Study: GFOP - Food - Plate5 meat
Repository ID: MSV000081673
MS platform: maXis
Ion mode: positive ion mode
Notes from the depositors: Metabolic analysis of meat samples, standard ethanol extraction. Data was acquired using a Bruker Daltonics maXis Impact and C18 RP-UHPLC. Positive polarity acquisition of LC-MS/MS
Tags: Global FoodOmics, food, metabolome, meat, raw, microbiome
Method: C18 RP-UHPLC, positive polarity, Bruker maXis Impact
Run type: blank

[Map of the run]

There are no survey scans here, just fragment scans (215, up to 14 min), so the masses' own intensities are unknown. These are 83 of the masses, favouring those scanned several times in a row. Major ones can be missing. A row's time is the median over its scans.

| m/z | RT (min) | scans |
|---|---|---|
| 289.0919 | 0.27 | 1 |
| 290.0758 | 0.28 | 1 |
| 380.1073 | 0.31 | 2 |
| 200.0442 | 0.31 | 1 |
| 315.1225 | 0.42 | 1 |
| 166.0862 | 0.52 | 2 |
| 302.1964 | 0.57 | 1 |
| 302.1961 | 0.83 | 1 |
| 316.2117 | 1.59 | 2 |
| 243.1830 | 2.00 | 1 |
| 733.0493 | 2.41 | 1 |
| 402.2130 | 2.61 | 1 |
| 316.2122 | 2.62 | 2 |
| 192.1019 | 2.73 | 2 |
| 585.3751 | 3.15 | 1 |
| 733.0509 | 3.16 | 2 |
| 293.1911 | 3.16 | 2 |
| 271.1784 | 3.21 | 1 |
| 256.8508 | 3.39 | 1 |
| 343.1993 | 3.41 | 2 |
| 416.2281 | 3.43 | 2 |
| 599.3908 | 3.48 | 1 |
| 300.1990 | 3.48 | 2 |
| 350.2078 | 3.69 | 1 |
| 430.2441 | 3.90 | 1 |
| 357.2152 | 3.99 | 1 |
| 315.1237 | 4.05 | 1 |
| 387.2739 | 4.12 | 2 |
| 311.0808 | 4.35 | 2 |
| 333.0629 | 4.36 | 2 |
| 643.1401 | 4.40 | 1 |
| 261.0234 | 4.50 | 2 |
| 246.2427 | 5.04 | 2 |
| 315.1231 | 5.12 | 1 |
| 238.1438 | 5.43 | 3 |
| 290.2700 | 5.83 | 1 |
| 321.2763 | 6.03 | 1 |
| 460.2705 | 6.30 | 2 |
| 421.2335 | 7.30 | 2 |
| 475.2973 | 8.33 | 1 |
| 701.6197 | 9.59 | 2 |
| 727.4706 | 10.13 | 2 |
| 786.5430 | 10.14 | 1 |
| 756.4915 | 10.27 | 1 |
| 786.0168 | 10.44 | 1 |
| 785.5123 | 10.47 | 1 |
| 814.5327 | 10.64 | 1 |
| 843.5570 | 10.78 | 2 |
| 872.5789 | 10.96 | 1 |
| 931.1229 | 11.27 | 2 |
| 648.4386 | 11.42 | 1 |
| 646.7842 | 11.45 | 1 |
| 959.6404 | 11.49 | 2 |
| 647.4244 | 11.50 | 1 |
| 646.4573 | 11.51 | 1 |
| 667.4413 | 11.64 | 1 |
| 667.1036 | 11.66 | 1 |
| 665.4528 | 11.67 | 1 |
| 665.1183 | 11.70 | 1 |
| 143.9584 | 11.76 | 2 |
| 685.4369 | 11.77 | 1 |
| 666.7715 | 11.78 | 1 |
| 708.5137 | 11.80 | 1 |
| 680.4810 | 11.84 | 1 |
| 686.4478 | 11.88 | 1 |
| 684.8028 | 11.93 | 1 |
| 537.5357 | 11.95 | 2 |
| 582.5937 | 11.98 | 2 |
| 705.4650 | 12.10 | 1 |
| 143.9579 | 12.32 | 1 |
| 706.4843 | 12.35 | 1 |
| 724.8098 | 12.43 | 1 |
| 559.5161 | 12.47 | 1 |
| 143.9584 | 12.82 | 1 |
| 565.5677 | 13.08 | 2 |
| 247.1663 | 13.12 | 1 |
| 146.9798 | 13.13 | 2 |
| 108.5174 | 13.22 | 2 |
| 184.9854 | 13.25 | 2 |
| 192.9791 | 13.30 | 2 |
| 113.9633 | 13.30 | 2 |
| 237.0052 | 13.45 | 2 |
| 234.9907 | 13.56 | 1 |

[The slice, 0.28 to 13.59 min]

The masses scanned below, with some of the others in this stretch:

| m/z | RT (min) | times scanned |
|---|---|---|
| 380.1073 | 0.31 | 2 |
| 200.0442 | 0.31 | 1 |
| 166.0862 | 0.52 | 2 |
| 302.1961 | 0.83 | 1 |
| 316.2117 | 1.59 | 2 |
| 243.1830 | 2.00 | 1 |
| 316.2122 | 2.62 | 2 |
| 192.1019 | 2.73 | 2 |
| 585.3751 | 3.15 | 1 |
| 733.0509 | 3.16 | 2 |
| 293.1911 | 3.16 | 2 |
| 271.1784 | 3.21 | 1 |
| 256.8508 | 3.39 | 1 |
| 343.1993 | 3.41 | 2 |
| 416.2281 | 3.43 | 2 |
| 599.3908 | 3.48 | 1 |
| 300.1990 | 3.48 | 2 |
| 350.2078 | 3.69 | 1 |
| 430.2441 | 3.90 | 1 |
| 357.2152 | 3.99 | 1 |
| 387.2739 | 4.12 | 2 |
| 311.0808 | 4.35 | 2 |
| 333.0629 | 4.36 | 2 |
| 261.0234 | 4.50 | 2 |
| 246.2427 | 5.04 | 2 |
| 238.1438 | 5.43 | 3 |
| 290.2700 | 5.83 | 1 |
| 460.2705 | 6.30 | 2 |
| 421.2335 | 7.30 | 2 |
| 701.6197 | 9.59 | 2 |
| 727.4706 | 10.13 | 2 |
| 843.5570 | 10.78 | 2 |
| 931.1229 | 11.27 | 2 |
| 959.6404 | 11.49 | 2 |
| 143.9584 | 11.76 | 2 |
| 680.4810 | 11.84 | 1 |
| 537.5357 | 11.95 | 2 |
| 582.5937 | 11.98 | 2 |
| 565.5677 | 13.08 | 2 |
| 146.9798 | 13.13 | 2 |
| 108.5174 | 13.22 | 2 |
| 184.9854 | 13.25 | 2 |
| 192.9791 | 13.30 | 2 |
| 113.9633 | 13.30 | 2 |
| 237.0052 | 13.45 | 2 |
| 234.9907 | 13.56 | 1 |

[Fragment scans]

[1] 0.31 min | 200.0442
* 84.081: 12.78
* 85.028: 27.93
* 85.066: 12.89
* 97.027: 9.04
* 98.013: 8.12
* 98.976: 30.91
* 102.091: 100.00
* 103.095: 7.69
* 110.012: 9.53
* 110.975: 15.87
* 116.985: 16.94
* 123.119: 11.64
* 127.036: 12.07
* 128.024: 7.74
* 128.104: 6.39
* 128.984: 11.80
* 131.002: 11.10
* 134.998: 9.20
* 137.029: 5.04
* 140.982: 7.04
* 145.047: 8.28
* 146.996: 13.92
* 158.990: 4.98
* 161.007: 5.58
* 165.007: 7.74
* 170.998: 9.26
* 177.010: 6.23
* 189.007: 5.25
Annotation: Unassigned.

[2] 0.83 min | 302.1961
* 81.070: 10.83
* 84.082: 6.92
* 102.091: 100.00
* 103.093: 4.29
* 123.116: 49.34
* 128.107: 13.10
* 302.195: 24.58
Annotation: Tentatively CC1(C)CC(OC(=O)CCC(=O)O)CC(C)(C)N1CCO (C15H27NO5, [M+H]+). Estimated probability 0.66.
Peak assignments:
81.070 = C6H9+
102.091 = C5H12NO+
123.116 = C9H15+ (loss of C6H13NO5)
128.107 = C7H14NO+ (loss of C8H14O4)
302.195 = C15H28NO5+ precursor
Chance of each structure for C15H27NO5 [M+H]+:
CC1(C)CC(OC(=O)CCC(=O)O)CC(C)(C)N1CCO: 0.66
CC1(C)CC(O)CC(C)(C)N1CCOC(=O)CCC(=O)O: 0.05
CCON1C(C)(C)CC(OC(=O)CCC(=O)O)CC1(C)C: 0.04
CC(O)N1C(C)(C)CC(OC(=O)CCC(=O)O)CC1(C)C: 0.03
something else: 0.22

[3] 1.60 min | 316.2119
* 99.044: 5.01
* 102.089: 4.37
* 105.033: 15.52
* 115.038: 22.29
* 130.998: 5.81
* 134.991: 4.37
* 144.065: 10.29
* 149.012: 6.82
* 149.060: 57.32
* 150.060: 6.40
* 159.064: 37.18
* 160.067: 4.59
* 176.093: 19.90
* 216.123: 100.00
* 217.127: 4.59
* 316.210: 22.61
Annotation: Tentatively COC(=O)CCC(=O)OCCN1C(C)(C)CC(O)CC1(C)C or a related isomer (C16H29NO5, [M+H]+). Estimated probability 0.52.
Peak assignments:
99.044 = C5H7O2+
105.033 = C7H5O+
115.038 = C5H7O3+
130.998 = C4H3O5+ (loss of C12H27N)
144.065 = C6H10NO3+ (loss of C10H20O2)
149.060 = C9H9O2+
159.064 = C7H11O4+ (loss of C9H19NO)
216.123 = C10H18NO4+ (loss of C6H12O)
316.210 = C16H30NO5+ precursor
Chance of each structure for C16H29NO5 [M+H]+:
COC(=O)CCC(=O)OCCN1C(C)(C)CC(O)CC1(C)C: 0.41
C=C(CC(=O)OC)OOCCN1C(C)(C)CC(O)CC1(C)C: 0.07
COC(=O)CCC(=O)OCCN1C(C)(C)CCC(O)C1(C)C: 0.05
something else: 0.47

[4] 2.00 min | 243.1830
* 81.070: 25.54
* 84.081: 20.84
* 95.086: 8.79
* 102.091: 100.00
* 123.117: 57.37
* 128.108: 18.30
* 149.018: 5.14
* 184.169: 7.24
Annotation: Low-mass fragments fit 123.117 C9H15+, 102.091 C5H12NO+, 81.070 C6H9+.

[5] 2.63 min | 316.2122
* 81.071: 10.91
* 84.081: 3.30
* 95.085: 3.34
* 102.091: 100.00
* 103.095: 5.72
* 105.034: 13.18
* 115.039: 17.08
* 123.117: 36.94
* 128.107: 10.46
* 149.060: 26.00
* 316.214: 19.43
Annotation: Likely formula C16H29NO5 ([M+H]+, ion C16H30NO5+). Estimated probability 0.89.
Peak assignments:
81.071 = C6H9+
102.091 = C5H12NO+
105.034 = C7H5O+
115.039 = C5H7O3+
123.117 = C9H15+ (loss of C7H15NO5)
128.107 = C7H14NO+ (loss of C9H16O4)
149.060 = C9H9O2+
316.214 = C16H30NO5+ precursor
Chance of each structure for C16H29NO5 [M+H]+:
COC(=O)CCC(=O)OCCN1C(C)(C)CC(O)CC1(C)C: 0.21
COC(=O)CCC(=O)OC1CC(C)(C)N(CCO)C(C)(C)C1 (in silico): 0.06
something else: 0.73

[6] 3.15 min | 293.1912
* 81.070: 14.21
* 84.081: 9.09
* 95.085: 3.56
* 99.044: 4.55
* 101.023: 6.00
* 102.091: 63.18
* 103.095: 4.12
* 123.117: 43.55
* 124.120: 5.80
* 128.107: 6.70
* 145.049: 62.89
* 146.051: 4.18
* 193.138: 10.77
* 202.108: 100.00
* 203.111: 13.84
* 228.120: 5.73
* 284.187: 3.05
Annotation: Low-mass fragments fit 123.117 C9H15+, 102.091 C5H12NO+, 84.081 C5H10N+, 81.070 C6H9+.

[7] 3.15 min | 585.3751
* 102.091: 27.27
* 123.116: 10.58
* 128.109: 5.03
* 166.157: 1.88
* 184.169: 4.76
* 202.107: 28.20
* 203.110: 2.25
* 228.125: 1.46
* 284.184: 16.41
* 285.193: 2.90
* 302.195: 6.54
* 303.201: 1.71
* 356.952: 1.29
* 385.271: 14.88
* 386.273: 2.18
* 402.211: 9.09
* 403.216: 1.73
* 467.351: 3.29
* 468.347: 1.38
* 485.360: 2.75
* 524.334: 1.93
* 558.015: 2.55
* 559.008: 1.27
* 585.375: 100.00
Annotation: Likely formula C30H52N2O9 ([M+H]+, ion C30H53N2O9+). Estimated probability 0.72.
Peak assignments:
102.091 = C5H12NO+
123.116 = C9H15+
184.169 = C11H22NO+
202.107 = C9H16NO4+
302.195 = C15H28NO5+
385.271 = C20H37N2O5+
402.211 = C19H32NO8+ (loss of C11H21NO)
585.375 = C30H53N2O9+ precursor

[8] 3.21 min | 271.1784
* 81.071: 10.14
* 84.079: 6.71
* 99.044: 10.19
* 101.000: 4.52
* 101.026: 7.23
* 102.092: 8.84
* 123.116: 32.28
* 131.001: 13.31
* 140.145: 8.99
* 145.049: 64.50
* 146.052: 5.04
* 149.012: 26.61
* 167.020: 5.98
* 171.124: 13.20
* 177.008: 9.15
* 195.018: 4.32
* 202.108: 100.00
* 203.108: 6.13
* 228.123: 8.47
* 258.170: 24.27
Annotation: No annotation.

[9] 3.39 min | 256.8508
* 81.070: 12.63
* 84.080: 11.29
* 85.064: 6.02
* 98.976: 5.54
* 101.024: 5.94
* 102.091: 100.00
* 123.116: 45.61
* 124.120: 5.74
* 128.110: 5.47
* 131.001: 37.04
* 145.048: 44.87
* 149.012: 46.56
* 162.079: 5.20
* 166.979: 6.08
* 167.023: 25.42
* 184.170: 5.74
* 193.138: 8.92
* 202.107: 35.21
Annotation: No confident match or formula.

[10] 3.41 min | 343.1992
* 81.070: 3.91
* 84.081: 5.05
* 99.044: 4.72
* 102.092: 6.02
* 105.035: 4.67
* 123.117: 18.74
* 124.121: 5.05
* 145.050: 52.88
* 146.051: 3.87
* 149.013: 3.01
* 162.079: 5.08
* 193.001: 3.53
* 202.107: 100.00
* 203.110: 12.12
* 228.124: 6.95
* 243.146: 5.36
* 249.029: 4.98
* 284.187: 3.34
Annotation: Low-mass fragments fit 123.117 C9H15+, 102.092 C5H12NO+, 84.081 C5H10N+.

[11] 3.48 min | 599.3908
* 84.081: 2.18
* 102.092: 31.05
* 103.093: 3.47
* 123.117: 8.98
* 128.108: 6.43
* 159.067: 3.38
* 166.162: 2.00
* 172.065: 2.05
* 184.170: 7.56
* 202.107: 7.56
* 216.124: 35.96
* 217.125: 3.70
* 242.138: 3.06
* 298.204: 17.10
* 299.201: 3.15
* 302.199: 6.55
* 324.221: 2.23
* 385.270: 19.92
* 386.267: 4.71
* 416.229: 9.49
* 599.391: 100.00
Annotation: Low-mass fragments fit 123.117 C9H15+, 102.092 C5H12NO+, 84.081 C5H10N+.

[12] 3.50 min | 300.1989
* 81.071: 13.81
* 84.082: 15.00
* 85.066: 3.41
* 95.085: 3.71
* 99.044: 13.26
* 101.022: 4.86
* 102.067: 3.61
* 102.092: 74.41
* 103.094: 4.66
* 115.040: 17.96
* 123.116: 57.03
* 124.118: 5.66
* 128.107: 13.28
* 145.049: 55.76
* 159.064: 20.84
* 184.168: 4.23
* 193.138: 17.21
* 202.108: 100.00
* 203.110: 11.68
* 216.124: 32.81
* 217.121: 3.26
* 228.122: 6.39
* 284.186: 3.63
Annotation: Probably not a sample metabolite as such: magnesium adduct ion, MgC12H31NO4Na+. Estimated probability 0.56.

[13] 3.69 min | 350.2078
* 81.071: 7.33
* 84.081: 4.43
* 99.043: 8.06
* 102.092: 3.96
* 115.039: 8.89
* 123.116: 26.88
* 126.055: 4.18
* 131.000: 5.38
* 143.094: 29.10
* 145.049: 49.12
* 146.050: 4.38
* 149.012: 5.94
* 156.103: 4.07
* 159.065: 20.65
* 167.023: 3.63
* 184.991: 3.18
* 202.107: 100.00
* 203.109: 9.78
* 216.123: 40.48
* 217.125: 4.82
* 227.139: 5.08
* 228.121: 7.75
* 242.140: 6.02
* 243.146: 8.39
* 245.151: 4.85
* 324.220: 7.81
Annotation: Low-mass fragments fit 145.049 C6H9O4+, 123.116 C9H15+, 115.039 C5H7O3+. Tentative formulas, best first: C18H28N3O4+ 0.20; C16H33NO5P+ 0.08.

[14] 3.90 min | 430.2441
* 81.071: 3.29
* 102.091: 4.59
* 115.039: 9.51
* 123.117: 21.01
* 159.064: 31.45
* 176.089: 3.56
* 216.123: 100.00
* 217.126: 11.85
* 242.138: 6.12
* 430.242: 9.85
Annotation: Likely COC(=O)CCC(=O)OCCN1C(C)(C)CC(OC(=O)CCC(=O)OC)CC1(C)C (C21H35NO8, [M+H]+). Estimated probability 0.78. Class: Carboxylic acids and derivatives.
Peak assignments:
102.091 = C5H12NO+
115.039 = C5H7O3+ (*C(=O)CCC(=O)OC)
123.117 = C9H15+
159.064 = C7H11O4+ (*CCOC(=O)CCC(=O)OC)
216.123 = C10H18NO4+
242.138 = C12H20NO4+ (loss of C9H16O4)
430.242 = C21H36NO8+ precursor
Chance of each structure for C21H35NO8 [M+H]+:
COC(=O)CCC(=O)OCCN1C(C)(C)CC(OC(=O)CCC(=O)OC)CC1(C)C: 0.78
something else: 0.22

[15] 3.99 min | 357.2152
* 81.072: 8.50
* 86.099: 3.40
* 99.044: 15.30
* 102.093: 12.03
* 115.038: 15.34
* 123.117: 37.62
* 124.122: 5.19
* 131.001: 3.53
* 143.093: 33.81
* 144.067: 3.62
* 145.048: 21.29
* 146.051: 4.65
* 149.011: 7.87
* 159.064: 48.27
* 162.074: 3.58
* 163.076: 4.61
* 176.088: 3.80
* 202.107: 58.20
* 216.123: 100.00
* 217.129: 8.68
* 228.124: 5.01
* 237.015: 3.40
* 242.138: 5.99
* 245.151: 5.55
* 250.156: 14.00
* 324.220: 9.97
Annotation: Probably not a sample metabolite as such: magnesium adduct ion, MgC17H34N2O2Cl+. Estimated probability 0.51.

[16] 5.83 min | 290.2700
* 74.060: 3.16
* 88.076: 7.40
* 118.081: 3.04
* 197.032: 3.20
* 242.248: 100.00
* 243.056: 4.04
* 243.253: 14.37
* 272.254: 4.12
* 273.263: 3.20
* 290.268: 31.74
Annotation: Likely formula C16H35NO3 ([M+H]+, ion C16H36NO3+). Estimated probability 0.81.
Peak assignments:
88.076 = C4H10NO+
242.248 = C15H32NO+ (loss of CH4O2)
290.268 = C16H36NO3+ precursor
Chance of each structure for C16H35NO3 [M+H]+:
N,N-bis(2-hydroxyethyl)dodecan-1-amine oxide, CCCCCCCCCCCC[N+]([O-])(CCO)CCO: 0.46
something else: 0.54

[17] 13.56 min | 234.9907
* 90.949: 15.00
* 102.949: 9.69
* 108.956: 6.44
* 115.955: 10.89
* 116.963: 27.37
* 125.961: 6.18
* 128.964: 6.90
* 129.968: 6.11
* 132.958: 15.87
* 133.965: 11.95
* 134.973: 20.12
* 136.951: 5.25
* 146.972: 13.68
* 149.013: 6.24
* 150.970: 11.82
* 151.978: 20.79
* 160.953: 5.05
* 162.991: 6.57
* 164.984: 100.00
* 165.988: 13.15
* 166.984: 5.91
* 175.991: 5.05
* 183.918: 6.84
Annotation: Likely inorganic or metal-containing ion. Estimated probability 0.80.

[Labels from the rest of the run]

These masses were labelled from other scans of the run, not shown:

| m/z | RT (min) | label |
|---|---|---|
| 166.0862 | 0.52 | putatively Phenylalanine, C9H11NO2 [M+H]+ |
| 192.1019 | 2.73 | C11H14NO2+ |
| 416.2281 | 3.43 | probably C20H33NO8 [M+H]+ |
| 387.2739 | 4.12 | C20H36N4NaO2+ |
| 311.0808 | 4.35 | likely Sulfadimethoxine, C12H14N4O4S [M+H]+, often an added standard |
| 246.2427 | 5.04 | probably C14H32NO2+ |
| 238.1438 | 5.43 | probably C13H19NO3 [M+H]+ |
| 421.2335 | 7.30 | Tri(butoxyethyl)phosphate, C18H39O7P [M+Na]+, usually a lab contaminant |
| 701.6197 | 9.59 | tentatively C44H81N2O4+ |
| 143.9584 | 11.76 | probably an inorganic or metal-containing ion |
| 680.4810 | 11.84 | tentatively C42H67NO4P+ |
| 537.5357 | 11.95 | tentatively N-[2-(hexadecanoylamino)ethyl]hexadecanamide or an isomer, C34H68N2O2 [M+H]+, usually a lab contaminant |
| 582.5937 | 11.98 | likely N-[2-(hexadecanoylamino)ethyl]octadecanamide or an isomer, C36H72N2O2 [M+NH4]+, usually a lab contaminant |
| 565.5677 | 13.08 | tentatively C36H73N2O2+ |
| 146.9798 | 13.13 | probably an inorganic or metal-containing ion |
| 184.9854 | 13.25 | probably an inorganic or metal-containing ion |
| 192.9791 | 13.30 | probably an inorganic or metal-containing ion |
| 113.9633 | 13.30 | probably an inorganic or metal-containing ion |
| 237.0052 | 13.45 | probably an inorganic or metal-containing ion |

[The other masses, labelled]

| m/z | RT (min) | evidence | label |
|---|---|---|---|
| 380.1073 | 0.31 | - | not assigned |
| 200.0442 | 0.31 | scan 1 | not assigned |
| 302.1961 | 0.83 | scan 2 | tentatively CC1(C)CC(OC(=O)CCC(=O)O)CC(C)(C)N1CCO, C15H27NO5 [M+H]+, usually a lab contaminant |
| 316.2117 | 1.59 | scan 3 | tentatively COC(=O)CCC(=O)OCCN1C(C)(C)CC(O)CC1(C)C or an isomer, C16H29NO5 [M+H]+, usually a lab contaminant |
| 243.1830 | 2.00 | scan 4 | not assigned |
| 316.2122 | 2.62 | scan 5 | probably C16H29NO5 [M+H]+ |
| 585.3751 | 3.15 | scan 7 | probably C30H52N2O9 [M+H]+ |
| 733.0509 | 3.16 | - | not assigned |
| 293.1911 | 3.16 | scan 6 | not assigned |
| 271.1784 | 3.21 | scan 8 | not assigned |
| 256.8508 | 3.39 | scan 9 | not assigned |
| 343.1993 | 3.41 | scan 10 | not assigned |
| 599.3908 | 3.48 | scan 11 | not assigned |
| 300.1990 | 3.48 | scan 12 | probably a magnesium adduct ion |
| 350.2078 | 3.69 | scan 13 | not assigned |
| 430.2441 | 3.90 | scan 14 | likely COC(=O)CCC(=O)OCCN1C(C)(C)CC(OC(=O)CCC(=O)OC)CC1(C)C, C21H35NO8 [M+H]+, usually a lab contaminant |
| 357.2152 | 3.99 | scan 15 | probably a magnesium adduct ion |
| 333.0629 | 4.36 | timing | probably [M+Na]+ of the molecule that gives 311.0808 (likely Sulfadimethoxine), often an added standard |
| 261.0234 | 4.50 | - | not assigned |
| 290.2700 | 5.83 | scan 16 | probably C16H35NO3 [M+H]+ |
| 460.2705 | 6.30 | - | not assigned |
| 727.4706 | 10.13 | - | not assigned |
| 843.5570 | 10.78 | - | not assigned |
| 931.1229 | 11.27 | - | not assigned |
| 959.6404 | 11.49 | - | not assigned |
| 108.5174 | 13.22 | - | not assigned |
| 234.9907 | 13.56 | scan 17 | probably an inorganic or metal-containing ion |

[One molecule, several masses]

- At 4.35 min, 2 masses probably come from one molecule, likely Sulfadimethoxine (C12H14N4O4S), often an added standard: 311.0808 [M+H]+ and 333.0629 [M+Na]+.